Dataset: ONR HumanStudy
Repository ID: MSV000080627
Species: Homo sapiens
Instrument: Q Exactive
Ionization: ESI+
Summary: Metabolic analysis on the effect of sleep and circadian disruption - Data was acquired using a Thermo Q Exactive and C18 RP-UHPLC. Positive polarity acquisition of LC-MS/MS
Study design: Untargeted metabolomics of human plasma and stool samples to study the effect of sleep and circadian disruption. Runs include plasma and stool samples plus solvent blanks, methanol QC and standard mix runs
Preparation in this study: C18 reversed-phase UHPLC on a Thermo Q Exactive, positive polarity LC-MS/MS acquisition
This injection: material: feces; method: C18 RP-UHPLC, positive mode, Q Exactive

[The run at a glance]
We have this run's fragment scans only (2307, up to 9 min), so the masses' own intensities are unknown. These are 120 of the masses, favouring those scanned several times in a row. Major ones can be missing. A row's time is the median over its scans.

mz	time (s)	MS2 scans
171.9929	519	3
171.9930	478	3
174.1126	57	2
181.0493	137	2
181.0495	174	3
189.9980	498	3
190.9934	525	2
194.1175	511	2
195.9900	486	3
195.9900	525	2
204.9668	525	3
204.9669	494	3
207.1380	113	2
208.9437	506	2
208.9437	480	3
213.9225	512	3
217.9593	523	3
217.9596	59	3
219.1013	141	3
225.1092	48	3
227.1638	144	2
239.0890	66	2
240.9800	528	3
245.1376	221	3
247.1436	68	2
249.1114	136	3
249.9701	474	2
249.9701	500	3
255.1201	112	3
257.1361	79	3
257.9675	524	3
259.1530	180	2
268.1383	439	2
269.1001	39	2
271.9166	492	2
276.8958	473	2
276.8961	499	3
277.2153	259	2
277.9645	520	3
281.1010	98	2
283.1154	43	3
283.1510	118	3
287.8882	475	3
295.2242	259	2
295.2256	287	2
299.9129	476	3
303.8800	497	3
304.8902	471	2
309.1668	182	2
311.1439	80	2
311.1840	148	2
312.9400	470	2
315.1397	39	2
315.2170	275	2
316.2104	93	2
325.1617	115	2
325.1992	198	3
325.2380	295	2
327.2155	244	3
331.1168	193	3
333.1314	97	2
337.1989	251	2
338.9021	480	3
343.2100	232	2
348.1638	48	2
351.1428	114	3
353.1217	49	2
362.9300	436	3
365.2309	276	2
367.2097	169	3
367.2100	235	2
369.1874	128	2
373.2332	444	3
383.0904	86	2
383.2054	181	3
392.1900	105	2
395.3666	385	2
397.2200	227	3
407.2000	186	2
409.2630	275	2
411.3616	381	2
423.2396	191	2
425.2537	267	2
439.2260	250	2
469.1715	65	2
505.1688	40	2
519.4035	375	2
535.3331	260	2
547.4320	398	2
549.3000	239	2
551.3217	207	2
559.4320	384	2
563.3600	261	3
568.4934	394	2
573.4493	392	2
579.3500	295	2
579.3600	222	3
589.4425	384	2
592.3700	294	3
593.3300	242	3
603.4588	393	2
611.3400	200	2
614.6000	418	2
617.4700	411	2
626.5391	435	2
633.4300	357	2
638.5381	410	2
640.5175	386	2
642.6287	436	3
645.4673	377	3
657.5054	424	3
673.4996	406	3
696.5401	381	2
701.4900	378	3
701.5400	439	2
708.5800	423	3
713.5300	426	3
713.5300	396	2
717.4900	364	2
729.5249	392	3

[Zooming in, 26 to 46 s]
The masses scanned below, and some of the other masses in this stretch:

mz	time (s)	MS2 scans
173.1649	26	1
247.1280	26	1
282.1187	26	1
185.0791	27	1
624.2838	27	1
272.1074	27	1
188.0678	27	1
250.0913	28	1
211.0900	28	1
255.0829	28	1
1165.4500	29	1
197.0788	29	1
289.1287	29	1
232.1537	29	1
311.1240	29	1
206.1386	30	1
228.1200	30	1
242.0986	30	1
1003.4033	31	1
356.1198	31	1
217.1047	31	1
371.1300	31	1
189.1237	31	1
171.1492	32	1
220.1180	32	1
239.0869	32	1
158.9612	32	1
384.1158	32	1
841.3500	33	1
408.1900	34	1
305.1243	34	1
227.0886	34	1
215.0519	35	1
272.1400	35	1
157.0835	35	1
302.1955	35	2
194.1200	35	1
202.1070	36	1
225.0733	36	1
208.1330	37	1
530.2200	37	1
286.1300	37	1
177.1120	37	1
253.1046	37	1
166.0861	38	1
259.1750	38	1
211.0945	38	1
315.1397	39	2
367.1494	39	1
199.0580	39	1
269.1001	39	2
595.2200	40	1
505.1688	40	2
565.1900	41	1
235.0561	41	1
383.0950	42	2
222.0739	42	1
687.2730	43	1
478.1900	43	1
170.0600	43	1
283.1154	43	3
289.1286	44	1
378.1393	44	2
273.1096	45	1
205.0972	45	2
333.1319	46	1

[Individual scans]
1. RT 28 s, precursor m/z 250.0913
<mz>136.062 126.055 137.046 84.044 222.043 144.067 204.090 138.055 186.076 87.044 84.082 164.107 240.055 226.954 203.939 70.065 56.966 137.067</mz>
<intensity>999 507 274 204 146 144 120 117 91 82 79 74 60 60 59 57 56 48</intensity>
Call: Ion formula probably C9H16NO7+.

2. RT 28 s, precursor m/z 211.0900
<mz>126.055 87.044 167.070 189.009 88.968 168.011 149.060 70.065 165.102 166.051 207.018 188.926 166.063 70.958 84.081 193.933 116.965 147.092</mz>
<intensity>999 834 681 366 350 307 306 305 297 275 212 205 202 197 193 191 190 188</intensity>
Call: Small ions: 84.081 C5H10N+, 70.065 C4H8N+. Commonly read as 84.081 (lysine or pipecolate immonium), 70.065 (proline immonium), though other structures fit. No confident formula. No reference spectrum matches.

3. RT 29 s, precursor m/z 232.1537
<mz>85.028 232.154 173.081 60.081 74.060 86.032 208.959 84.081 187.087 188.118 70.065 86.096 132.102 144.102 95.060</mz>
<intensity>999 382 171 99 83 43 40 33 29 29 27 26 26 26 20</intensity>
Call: CAR 4:0, C11H21NO4, [M+H]+; acylcarnitine by its class-specific fragments. The spectrum gives chain length, not branching or attachment site.
Peak formulas, by exact mass: 60.081 = C3H10N+ | 74.060 = C3H8NO+ | 85.028 = C4H5O2+ | 173.081 = C8H13O4+ (loss of C3H9N) | 232.154 = C11H22NO4+ precursor

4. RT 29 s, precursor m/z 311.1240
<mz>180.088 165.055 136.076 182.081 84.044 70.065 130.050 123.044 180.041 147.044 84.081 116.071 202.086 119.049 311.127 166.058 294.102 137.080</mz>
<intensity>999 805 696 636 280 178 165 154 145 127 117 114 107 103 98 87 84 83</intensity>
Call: Best structure, with high confidence: Glutamyltyrosine, NC(CCC(=O)NC(Cc1ccc(O)cc1)C(=O)O)C(=O)O (C14H18N2O6, [M+H]+). Class: Carboxylic acids and derivatives.
Peak formulas, by exact mass: 70.065 = C4H8N+ | 84.044 = C4H6NO+ | 84.081 = C5H10N+ | 116.071 = C5H10NO2+ | 119.049 = C8H7O+ | 123.044 = C7H7O2+ | 130.050 = C5H8NO3+ (*C(=O)CCC(N)C(=O)O) | 136.076 = C8H10NO+ tyrosine immonium | 147.044 = C9H7O2+ | 165.055 = C9H9O3+ (*C(Cc1ccc(O)cc1)C(=O)O) | 180.088 = C6H14NO5+ | 182.081 = C9H12NO3+ (*NC(Cc1ccc(O)cc1)C(=O)O) | 202.086 = C12H12NO2+ | 311.127 = C14H19N2O6+ precursor
Structure candidates for C14H18N2O6 [M+H]+, most likely first: Glutamyltyrosine, NC(CCC(=O)NC(Cc1ccc(O)cc1)C(=O)O)C(=O)O, p=0.91 | none of these, p=0.09

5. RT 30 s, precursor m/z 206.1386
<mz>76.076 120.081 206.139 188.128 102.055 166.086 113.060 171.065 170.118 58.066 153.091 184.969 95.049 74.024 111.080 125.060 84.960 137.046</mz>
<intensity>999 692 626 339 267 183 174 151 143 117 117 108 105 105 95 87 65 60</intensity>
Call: Likely Dexpanthenol, CC(C)(CO)C(O)C(=O)NCCCO (C9H19NO4, [M+H]+).
Peak formulas, by exact mass: 58.066 = C3H8N+ | 74.024 = C2H4NO2+ | 76.076 = C3H10NO+ | 95.049 = C6H7O+ | 102.055 = C4H8NO2+ (*C(=O)NCCCO) | 111.080 = C7H11O+ | 113.060 = C6H9O2+ | 120.081 = C8H10N+ | 125.060 = C7H9O2+ | 153.091 = C9H13O2+ (loss of 2 H2O + NH3) | 170.118 = C9H16NO2+ (loss of 2 H2O) | 188.128 = C9H18NO3+ (loss of H2O) | 206.139 = C9H20NO4+ precursor
Structure candidates for C9H19NO4 [M+H]+, most likely first: Dexpanthenol, CC(C)(CO)C(O)C(=O)NCCCO, p=0.79 | none of these, p=0.21

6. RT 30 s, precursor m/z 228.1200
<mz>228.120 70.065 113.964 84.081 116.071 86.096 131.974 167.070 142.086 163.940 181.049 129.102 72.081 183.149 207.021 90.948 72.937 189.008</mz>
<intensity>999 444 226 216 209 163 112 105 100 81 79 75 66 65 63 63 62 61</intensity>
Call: Appears at about the same time as scan 5, and the two masses fit one molecule, C9H19NO4, as [M+H]+ there and [M+Na]+ here. Without that clue: Small ions: 116.071 C5H10NO2+, 86.096 C5H12N+, 84.081 C5H10N+, 72.081 C4H10N+, 70.065 C4H8N+. Commonly read as 86.096 (leucine or isoleucine immonium), 84.081 (lysine or pipecolate immonium), 70.065 (proline immonium), though other structures fit. No confident formula. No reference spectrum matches.

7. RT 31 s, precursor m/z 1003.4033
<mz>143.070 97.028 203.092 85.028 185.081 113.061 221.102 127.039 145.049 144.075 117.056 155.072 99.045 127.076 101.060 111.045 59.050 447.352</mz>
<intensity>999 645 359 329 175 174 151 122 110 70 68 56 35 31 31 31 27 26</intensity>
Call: Small ions: 113.061 C6H9O2+, 85.028 C4H5O2+. No confident formula. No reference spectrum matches.

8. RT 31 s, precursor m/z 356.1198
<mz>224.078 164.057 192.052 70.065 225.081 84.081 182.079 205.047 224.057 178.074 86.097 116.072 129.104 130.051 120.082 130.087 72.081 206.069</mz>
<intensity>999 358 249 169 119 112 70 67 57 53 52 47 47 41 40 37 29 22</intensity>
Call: Likely formula C13H17N5O7 ([M+H]+, ion C13H18N5O7+).
Peak formulas, by exact mass: 70.065 = C4H8N+ | 84.081 = C5H10N+ | 86.097 = C5H12N+ | 116.072 = C5H10NO2+ | 120.082 = C8H10N+ | 129.104 = C6H13N2O+ | 205.047 = C6H9N2O6+ | 224.078 = C8H10N5O3+
Structure candidates for C13H17N5O7 [M+H]+, most likely first: COC(=O)CNc1nc2c(ncn2C2OC(CO)C(O)C2O)c(=O)[nH]1 (in silico), p=0.14 | none of these, p=0.86

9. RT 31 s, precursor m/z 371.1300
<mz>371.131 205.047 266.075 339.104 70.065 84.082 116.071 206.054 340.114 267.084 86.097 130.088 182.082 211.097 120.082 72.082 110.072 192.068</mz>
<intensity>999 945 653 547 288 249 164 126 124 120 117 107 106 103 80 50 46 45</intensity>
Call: [M+Na]+ of C16H20N4O5; a weak lead is Porfiromycin, COC12C(COC(N)=O)C3=C(C(=O)C(C)=C(N)C3=O)N1CC1C2N1C or something close to it. A better scan would help confirm this.
Peak formulas, by exact mass: 70.065 = C4H8N+ | 72.082 = C4H10N+ | 84.082 = C5H10N+ | 86.097 = C5H12N+ | 116.071 = C5H10NO2+ | 120.082 = C8H10N+ | 182.082 = C9H12NO3+ | 206.054 = C7H9N3NaO3+ | 267.084 = C12H12N4NaO2+ | 339.104 = C15H16N4NaO4+ (loss of CH4O) | 371.131 = C16H20N4NaO5+ precursor

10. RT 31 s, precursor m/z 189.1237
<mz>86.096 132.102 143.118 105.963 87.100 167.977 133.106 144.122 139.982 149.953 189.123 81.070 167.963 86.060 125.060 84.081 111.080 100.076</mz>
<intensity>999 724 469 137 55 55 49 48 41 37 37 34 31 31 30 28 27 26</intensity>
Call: Likely formula C8H16N2O3 ([M+H]+, ion C8H17N2O3+).
Peak formulas, by exact mass: 86.096 = C5H12N+ | 132.102 = C6H14NO2+ (loss of C2H3NO) | 143.118 = C7H15N2O+ (loss of CH2O2) | 189.123 = C8H17N2O3+ precursor
Structure candidates for C8H16N2O3 [M+H]+, most likely first: Gly-Ile, CCC(C)C(NC(=O)CN)C(=O)O, p=0.15 | Gly-Leu, CC(C)CC(NC(=O)CN)C(=O)O, p=0.12 | none of these, p=0.73

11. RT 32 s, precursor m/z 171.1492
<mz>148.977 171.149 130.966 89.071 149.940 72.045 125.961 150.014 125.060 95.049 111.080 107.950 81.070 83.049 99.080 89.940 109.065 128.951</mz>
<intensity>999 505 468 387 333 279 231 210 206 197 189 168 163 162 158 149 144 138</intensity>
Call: Composition C9H19N2O+; not identified further. A better scan would help confirm this. Much of the strong signal is not assigned to this ion.

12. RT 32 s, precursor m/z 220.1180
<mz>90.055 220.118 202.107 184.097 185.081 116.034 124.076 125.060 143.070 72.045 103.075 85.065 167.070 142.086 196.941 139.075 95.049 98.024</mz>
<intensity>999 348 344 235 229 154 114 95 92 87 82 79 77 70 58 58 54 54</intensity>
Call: Composition C9H18NO5+; not identified further.
Peak formulas, by exact mass: 72.045 = C3H6NO+ | 85.065 = C5H9O+ | 90.055 = C3H8NO2+ | 95.049 = C6H7O+ | 98.024 = C4H4NO2+ | 103.075 = C5H11O2+ | 116.034 = C4H6NO3+ | 124.076 = C7H10NO+ | 125.060 = C7H9O2+ | 139.075 = C8H11O2+ | 142.086 = C7H12NO2+ (loss of C2H6O3) | 143.070 = C7H11O3+ (loss of C2H7NO2) | 167.070 = C9H11O3+ (loss of 2 H2O + NH3) | 184.097 = C9H14NO3+ (loss of 2 H2O) | 185.081 = C9H13O4+ (loss of H2O + NH3) | 202.107 = C9H16NO4+ (loss of H2O) | 220.118 = C9H18NO5+ precursor

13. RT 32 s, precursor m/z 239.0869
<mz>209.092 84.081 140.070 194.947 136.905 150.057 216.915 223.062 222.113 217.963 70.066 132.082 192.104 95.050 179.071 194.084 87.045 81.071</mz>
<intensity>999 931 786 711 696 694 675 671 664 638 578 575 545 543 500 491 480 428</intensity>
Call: Small ions: 95.050 C6H7O+, 87.045 C4H7O2+, 81.071 C6H9+, 70.066 C4H8N+. Commonly read as 70.066 (proline immonium), though other structures fit. No confident formula. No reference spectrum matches.

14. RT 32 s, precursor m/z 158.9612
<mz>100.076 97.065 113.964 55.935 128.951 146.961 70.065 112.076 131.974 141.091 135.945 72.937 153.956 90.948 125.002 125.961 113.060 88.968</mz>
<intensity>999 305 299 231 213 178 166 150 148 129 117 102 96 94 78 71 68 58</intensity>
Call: Likely inorganic or metal-containing ion.

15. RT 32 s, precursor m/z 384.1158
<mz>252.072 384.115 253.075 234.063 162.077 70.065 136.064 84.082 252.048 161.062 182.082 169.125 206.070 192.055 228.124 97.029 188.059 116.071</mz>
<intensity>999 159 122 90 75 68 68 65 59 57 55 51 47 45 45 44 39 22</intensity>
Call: C14H17N5O8, [M+H]+: S-N6-succinyladenosine or an isomer (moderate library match). O=C(O)CC(Nc1ncnc2c1ncn2C1OC(CO)C(O)C1O)C(=O)O.
Peak formulas, by exact mass: 162.077 = C7H8N5+ | 206.070 = C13H8N3+ | 234.063 = C9H8N5O3+ | 252.072 = C9H10N5O4+ | 384.115 = C14H18N5O8+ precursor

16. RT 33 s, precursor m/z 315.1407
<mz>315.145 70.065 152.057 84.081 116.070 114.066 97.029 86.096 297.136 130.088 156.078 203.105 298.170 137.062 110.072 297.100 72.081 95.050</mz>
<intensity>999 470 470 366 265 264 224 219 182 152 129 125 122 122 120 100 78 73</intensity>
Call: Small ions: 116.070 C5H10NO2+, 86.096 C5H12N+, 84.081 C5H10N+, 72.081 C4H10N+, 70.065 C4H8N+. Commonly read as 86.096 (leucine or isoleucine immonium), 84.081 (lysine or pipecolate immonium), 70.065 (proline immonium), though other structures fit. No confident formula. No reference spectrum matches.

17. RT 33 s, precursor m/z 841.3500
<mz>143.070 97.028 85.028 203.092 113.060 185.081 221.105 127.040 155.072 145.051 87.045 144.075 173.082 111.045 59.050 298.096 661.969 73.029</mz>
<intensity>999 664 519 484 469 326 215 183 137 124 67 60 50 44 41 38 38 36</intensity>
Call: Small ions: 87.045 C4H7O2+, 85.028 C4H5O2+. No confident formula. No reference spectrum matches.

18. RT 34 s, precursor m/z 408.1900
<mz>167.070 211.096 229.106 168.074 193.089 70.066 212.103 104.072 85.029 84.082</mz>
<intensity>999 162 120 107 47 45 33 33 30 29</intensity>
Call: [M+NH4]+ of C17H26O10; a weak lead is COc1cc(CC(O)CO)cc(OC)c1OC1OC(CO)C(O)C(O)C1O or something close to it.
Peak formulas, by exact mass: 167.070 = C9H11O3+ | 211.096 = C11H15O4+ | 229.106 = C11H17O5+

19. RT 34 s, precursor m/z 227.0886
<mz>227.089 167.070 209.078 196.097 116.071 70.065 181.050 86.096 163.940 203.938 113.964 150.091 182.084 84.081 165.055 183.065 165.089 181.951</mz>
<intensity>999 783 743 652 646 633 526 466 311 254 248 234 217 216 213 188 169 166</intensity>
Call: Precursor loses H2O to 209.078. Small ions: 116.071 C5H10NO2+, 84.081 C5H10N+, 70.065 C4H8N+. Commonly read as 84.081 (lysine or pipecolate immonium), 70.065 (proline immonium), though other structures fit. No confident formula. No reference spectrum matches.

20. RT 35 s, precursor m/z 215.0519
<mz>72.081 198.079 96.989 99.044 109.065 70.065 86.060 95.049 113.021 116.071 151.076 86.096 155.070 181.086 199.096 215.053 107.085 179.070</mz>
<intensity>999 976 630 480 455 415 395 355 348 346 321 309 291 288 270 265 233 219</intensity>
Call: No confident formula. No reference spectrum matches.

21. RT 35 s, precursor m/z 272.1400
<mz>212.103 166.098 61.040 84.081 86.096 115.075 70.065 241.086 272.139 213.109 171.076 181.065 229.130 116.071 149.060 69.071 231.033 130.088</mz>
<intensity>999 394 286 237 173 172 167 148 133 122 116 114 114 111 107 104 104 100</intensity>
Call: Small ions: 116.071 C5H10NO2+, 86.096 C5H12N+, 84.081 C5H10N+, 70.065 C4H8N+, 69.071 C5H9+. Commonly read as 86.096 (leucine or isoleucine immonium), 84.081 (lysine or pipecolate immonium), 70.065 (proline immonium), though other structures fit. No confident formula. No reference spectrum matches.

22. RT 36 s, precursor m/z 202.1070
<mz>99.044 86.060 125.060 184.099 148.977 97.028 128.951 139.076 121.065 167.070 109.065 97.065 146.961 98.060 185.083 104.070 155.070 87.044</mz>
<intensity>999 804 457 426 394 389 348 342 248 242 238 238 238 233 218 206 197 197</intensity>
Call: Composition C9H16NO4+; not identified further.
Peak formulas, by exact mass: 86.060 = C4H8NO+ | 87.044 = C4H7O2+ | 97.028 = C5H5O2+ | 97.065 = C6H9O+ | 98.060 = C5H8NO+ | 99.044 = C5H7O2+ | 104.070 = C4H10NO2+ (loss of C5H6O2) | 109.065 = C7H9O+ (loss of C2H7NO3) | 121.065 = C8H9O+ | 125.060 = C7H9O2+ (loss of C2H7NO2) | 139.076 = C8H11O2+ (loss of CH5NO2) | 155.070 = C8H11O3+ (loss of CH5NO) | 167.070 = C9H11O3+ (loss of H2O + NH3)

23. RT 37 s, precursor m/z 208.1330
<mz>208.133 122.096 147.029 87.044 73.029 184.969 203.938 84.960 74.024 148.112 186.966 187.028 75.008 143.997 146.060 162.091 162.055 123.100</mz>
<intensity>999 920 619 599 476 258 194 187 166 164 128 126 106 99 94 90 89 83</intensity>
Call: Composition C12H18NO2+; not identified further.
Peak formulas, by exact mass: 73.029 = C3H5O2+ | 74.024 = C2H4NO2+ | 87.044 = C4H7O2+ | 122.096 = C8H12N+ (loss of C4H6O2) | 146.060 = C9H8NO+ | 148.112 = C10H14N+ (loss of C2H4O2) | 162.091 = C10H12NO+ (loss of C2H6O) | 208.133 = C12H18NO2+ precursor

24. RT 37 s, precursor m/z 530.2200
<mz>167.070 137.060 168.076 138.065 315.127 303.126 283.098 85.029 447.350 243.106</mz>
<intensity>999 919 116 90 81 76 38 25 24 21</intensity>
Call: Likely formula C24H32O12 ([M+NH4]+, ion C24H36NO12+).
Peak formulas, by exact mass: 137.060 = C8H9O2+ | 167.070 = C9H11O3+ | 303.126 = C10H23O10+ | 315.127 = C11H23O10+

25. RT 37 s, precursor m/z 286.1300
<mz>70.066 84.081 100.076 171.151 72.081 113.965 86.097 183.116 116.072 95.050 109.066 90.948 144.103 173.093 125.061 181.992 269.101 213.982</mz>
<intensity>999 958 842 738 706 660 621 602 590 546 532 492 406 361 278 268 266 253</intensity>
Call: Small ions: 116.072 C5H10NO2+, 109.066 C7H9O+, 95.050 C6H7O+, 86.097 C5H12N+, 84.081 C5H10N+, 72.081 C4H10N+, 70.066 C4H8N+. Commonly read as 86.097 (leucine or isoleucine immonium), 84.081 (lysine or pipecolate immonium), 70.066 (proline immonium), though other structures fit. Formula candidates: C13H20NO6+, score 0.14. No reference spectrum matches.

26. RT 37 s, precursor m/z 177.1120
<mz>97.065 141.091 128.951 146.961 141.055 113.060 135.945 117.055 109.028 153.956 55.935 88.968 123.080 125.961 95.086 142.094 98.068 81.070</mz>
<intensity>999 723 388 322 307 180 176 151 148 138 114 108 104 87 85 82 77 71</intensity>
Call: Likely formula C8H16O4 ([M+H]+, ion C8H17O4+).
Peak formulas, by exact mass: 81.070 = C6H9+ | 95.086 = C7H11+ | 97.065 = C6H9O+ | 113.060 = C6H9O2+ | 117.055 = C5H9O3+ (loss of C3H8O) | 141.091 = C8H13O2+ (loss of 2 H2O)

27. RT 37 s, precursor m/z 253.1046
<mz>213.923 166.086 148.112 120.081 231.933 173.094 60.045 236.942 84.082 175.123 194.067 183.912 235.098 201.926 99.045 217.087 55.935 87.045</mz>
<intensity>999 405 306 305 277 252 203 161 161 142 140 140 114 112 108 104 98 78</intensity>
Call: Small ions: 148.112 C10H14N+, 120.081 C8H10N+, 99.045 C5H7O2+, 87.045 C4H7O2+, 60.045 C2H6NO+. Commonly read as 120.081 (phenylalanine immonium), though other structures fit. No confident formula. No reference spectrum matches.

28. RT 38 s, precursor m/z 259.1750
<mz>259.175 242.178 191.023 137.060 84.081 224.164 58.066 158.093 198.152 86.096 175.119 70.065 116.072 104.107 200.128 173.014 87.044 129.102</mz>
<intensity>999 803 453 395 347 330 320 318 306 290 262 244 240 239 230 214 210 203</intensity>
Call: Likely formula C11H22N4O3 ([M+H]+, ion C11H23N4O3+). A better scan would help confirm this.
Peak formulas, by exact mass: 58.066 = C3H8N+ | 70.065 = C4H8N+ | 84.081 = C5H10N+ | 86.096 = C5H12N+ | 87.044 = C4H7O2+ | 104.107 = C5H14NO+ | 129.102 = C6H13N2O+ | 137.060 = C8H9O2+ | 158.093 = C6H12N3O2+ | 175.119 = C6H15N4O2+ (loss of C5H8O) | 200.128 = C10H18NO3+ (loss of CH5N3) | 259.175 = C11H23N4O3+ precursor
Structure candidates for C11H22N4O3 [M+H]+, most likely first: CC(C)CC(=O)NC(CCCNC(=N)N)C(=O)O (in silico), p=0.11 | Arg-C5:0, CCCCC(=O)NC(CCCNC(=N)N)C(=O)O (in silico), p=0.09 | none of these, p=0.80

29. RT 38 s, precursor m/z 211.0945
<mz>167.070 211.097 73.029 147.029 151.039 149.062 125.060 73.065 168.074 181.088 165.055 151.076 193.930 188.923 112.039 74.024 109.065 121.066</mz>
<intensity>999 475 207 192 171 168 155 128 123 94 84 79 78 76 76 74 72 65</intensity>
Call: Ion formula probably C11H15O4+.
Peak formulas, by exact mass: 73.029 = C3H5O2+ | 73.065 = C4H9O+ | 109.065 = C7H9O+ | 125.060 = C7H9O2+ (loss of C4H6O2) | 151.039 = C8H7O3+ (loss of C3H8O) | 151.076 = C9H11O2+ (loss of C2H4O2) | 165.055 = C9H9O3+ (loss of C2H6O) | 167.070 = C9H11O3+ (loss of C2H4O) | 211.097 = C11H15O4+ precursor

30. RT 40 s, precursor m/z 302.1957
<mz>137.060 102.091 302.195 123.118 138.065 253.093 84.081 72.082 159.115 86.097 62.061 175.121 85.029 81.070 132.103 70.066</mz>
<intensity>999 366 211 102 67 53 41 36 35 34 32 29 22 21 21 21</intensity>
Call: Ion formula probably C15H28NO5+.
Peak formulas, by exact mass: 137.060 = C8H9O2+ | 302.195 = C15H28NO5+ precursor

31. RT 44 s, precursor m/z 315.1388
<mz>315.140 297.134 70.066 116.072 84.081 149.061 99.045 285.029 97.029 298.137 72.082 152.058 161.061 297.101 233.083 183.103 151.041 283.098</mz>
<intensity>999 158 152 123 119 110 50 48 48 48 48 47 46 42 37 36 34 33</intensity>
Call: Small ions: 116.072 C5H10NO2+, 84.081 C5H10N+, 72.082 C4H10N+, 70.066 C4H8N+. Commonly read as 84.081 (lysine or pipecolate immonium), 70.066 (proline immonium), though other structures fit. No confident formula. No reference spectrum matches.

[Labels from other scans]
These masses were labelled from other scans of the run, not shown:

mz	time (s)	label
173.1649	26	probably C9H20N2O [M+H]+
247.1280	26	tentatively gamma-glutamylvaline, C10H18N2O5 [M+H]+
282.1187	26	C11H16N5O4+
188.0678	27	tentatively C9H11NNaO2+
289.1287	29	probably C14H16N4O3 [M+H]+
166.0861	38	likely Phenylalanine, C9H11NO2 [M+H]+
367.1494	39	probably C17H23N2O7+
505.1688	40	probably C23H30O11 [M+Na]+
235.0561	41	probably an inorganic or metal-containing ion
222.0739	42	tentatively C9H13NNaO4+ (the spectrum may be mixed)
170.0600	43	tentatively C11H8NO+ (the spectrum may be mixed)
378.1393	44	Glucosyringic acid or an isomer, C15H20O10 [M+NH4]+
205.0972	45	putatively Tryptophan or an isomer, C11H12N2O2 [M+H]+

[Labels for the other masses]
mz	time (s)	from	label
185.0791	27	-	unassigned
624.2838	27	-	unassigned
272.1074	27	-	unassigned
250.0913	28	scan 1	tentatively C9H16NO7+
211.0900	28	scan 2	unassigned
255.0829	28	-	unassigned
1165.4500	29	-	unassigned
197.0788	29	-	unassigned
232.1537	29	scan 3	CAR 4:0, C11H21NO4 [M+H]+
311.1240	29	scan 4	Glutamyltyrosine, C14H18N2O6 [M+H]+
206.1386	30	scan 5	likely Dexpanthenol, C9H19NO4 [M+H]+
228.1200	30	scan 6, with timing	probably [M+Na]+ of the molecule that gives 206.1386 (likely Dexpanthenol)
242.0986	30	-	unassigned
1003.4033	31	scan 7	unassigned
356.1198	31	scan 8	probably C13H17N5O7 [M+H]+
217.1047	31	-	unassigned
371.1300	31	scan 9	tentatively Porfiromycin or an isomer, C16H20N4O5 [M+Na]+
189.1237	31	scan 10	probably C8H16N2O3 [M+H]+
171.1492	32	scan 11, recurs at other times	probably C9H19N2O+ (the spectrum may be mixed) (perhaps background, or a peak's tail)
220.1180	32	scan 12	C9H18NO5+
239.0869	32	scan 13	unassigned
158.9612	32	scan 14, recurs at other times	probably an inorganic or metal-containing ion (perhaps background, or a peak's tail)
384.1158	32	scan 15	tentatively S-N6-succinyladenosine or an isomer, C14H17N5O8 [M+H]+
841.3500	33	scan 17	unassigned
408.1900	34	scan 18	tentatively COc1cc(CC(O)CO)cc(OC)c1OC1OC(CO)C(O)C(O)C1O or an isomer, C17H26O10 [M+NH4]+
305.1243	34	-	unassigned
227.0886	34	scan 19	unassigned
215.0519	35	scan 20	unassigned
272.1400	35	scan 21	unassigned
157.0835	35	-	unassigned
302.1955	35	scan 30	tentatively C15H28NO5+
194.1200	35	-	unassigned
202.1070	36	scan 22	C9H16NO4+
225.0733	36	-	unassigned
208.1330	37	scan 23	C12H18NO2+
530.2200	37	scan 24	probably C24H32O12 [M+NH4]+
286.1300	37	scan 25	unassigned
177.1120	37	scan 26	probably C8H16O4 [M+H]+
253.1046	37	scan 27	unassigned
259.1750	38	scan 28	probably C11H22N4O3 [M+H]+
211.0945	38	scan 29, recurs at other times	tentatively C11H15O4+ (perhaps background, or a peak's tail)
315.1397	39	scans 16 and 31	unassigned
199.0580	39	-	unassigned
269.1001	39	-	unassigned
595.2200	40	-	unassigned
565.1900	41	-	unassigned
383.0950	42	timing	probably [M+Na]+ of the molecule that gives 378.1393 (Glucosyringic acid or an isomer)
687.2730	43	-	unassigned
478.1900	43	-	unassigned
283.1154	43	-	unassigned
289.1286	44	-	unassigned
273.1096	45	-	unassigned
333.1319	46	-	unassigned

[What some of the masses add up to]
- At 30 s, 2 masses probably come from one molecule, likely Dexpanthenol (C9H19NO4): 206.1386 [M+H]+ and 228.1200 [M+Na]+.
- At 44 s, 2 masses probably come from one molecule, Glucosyringic acid or an isomer (C15H20O10): 378.1393 [M+NH4]+ and 383.0950 [M+Na]+.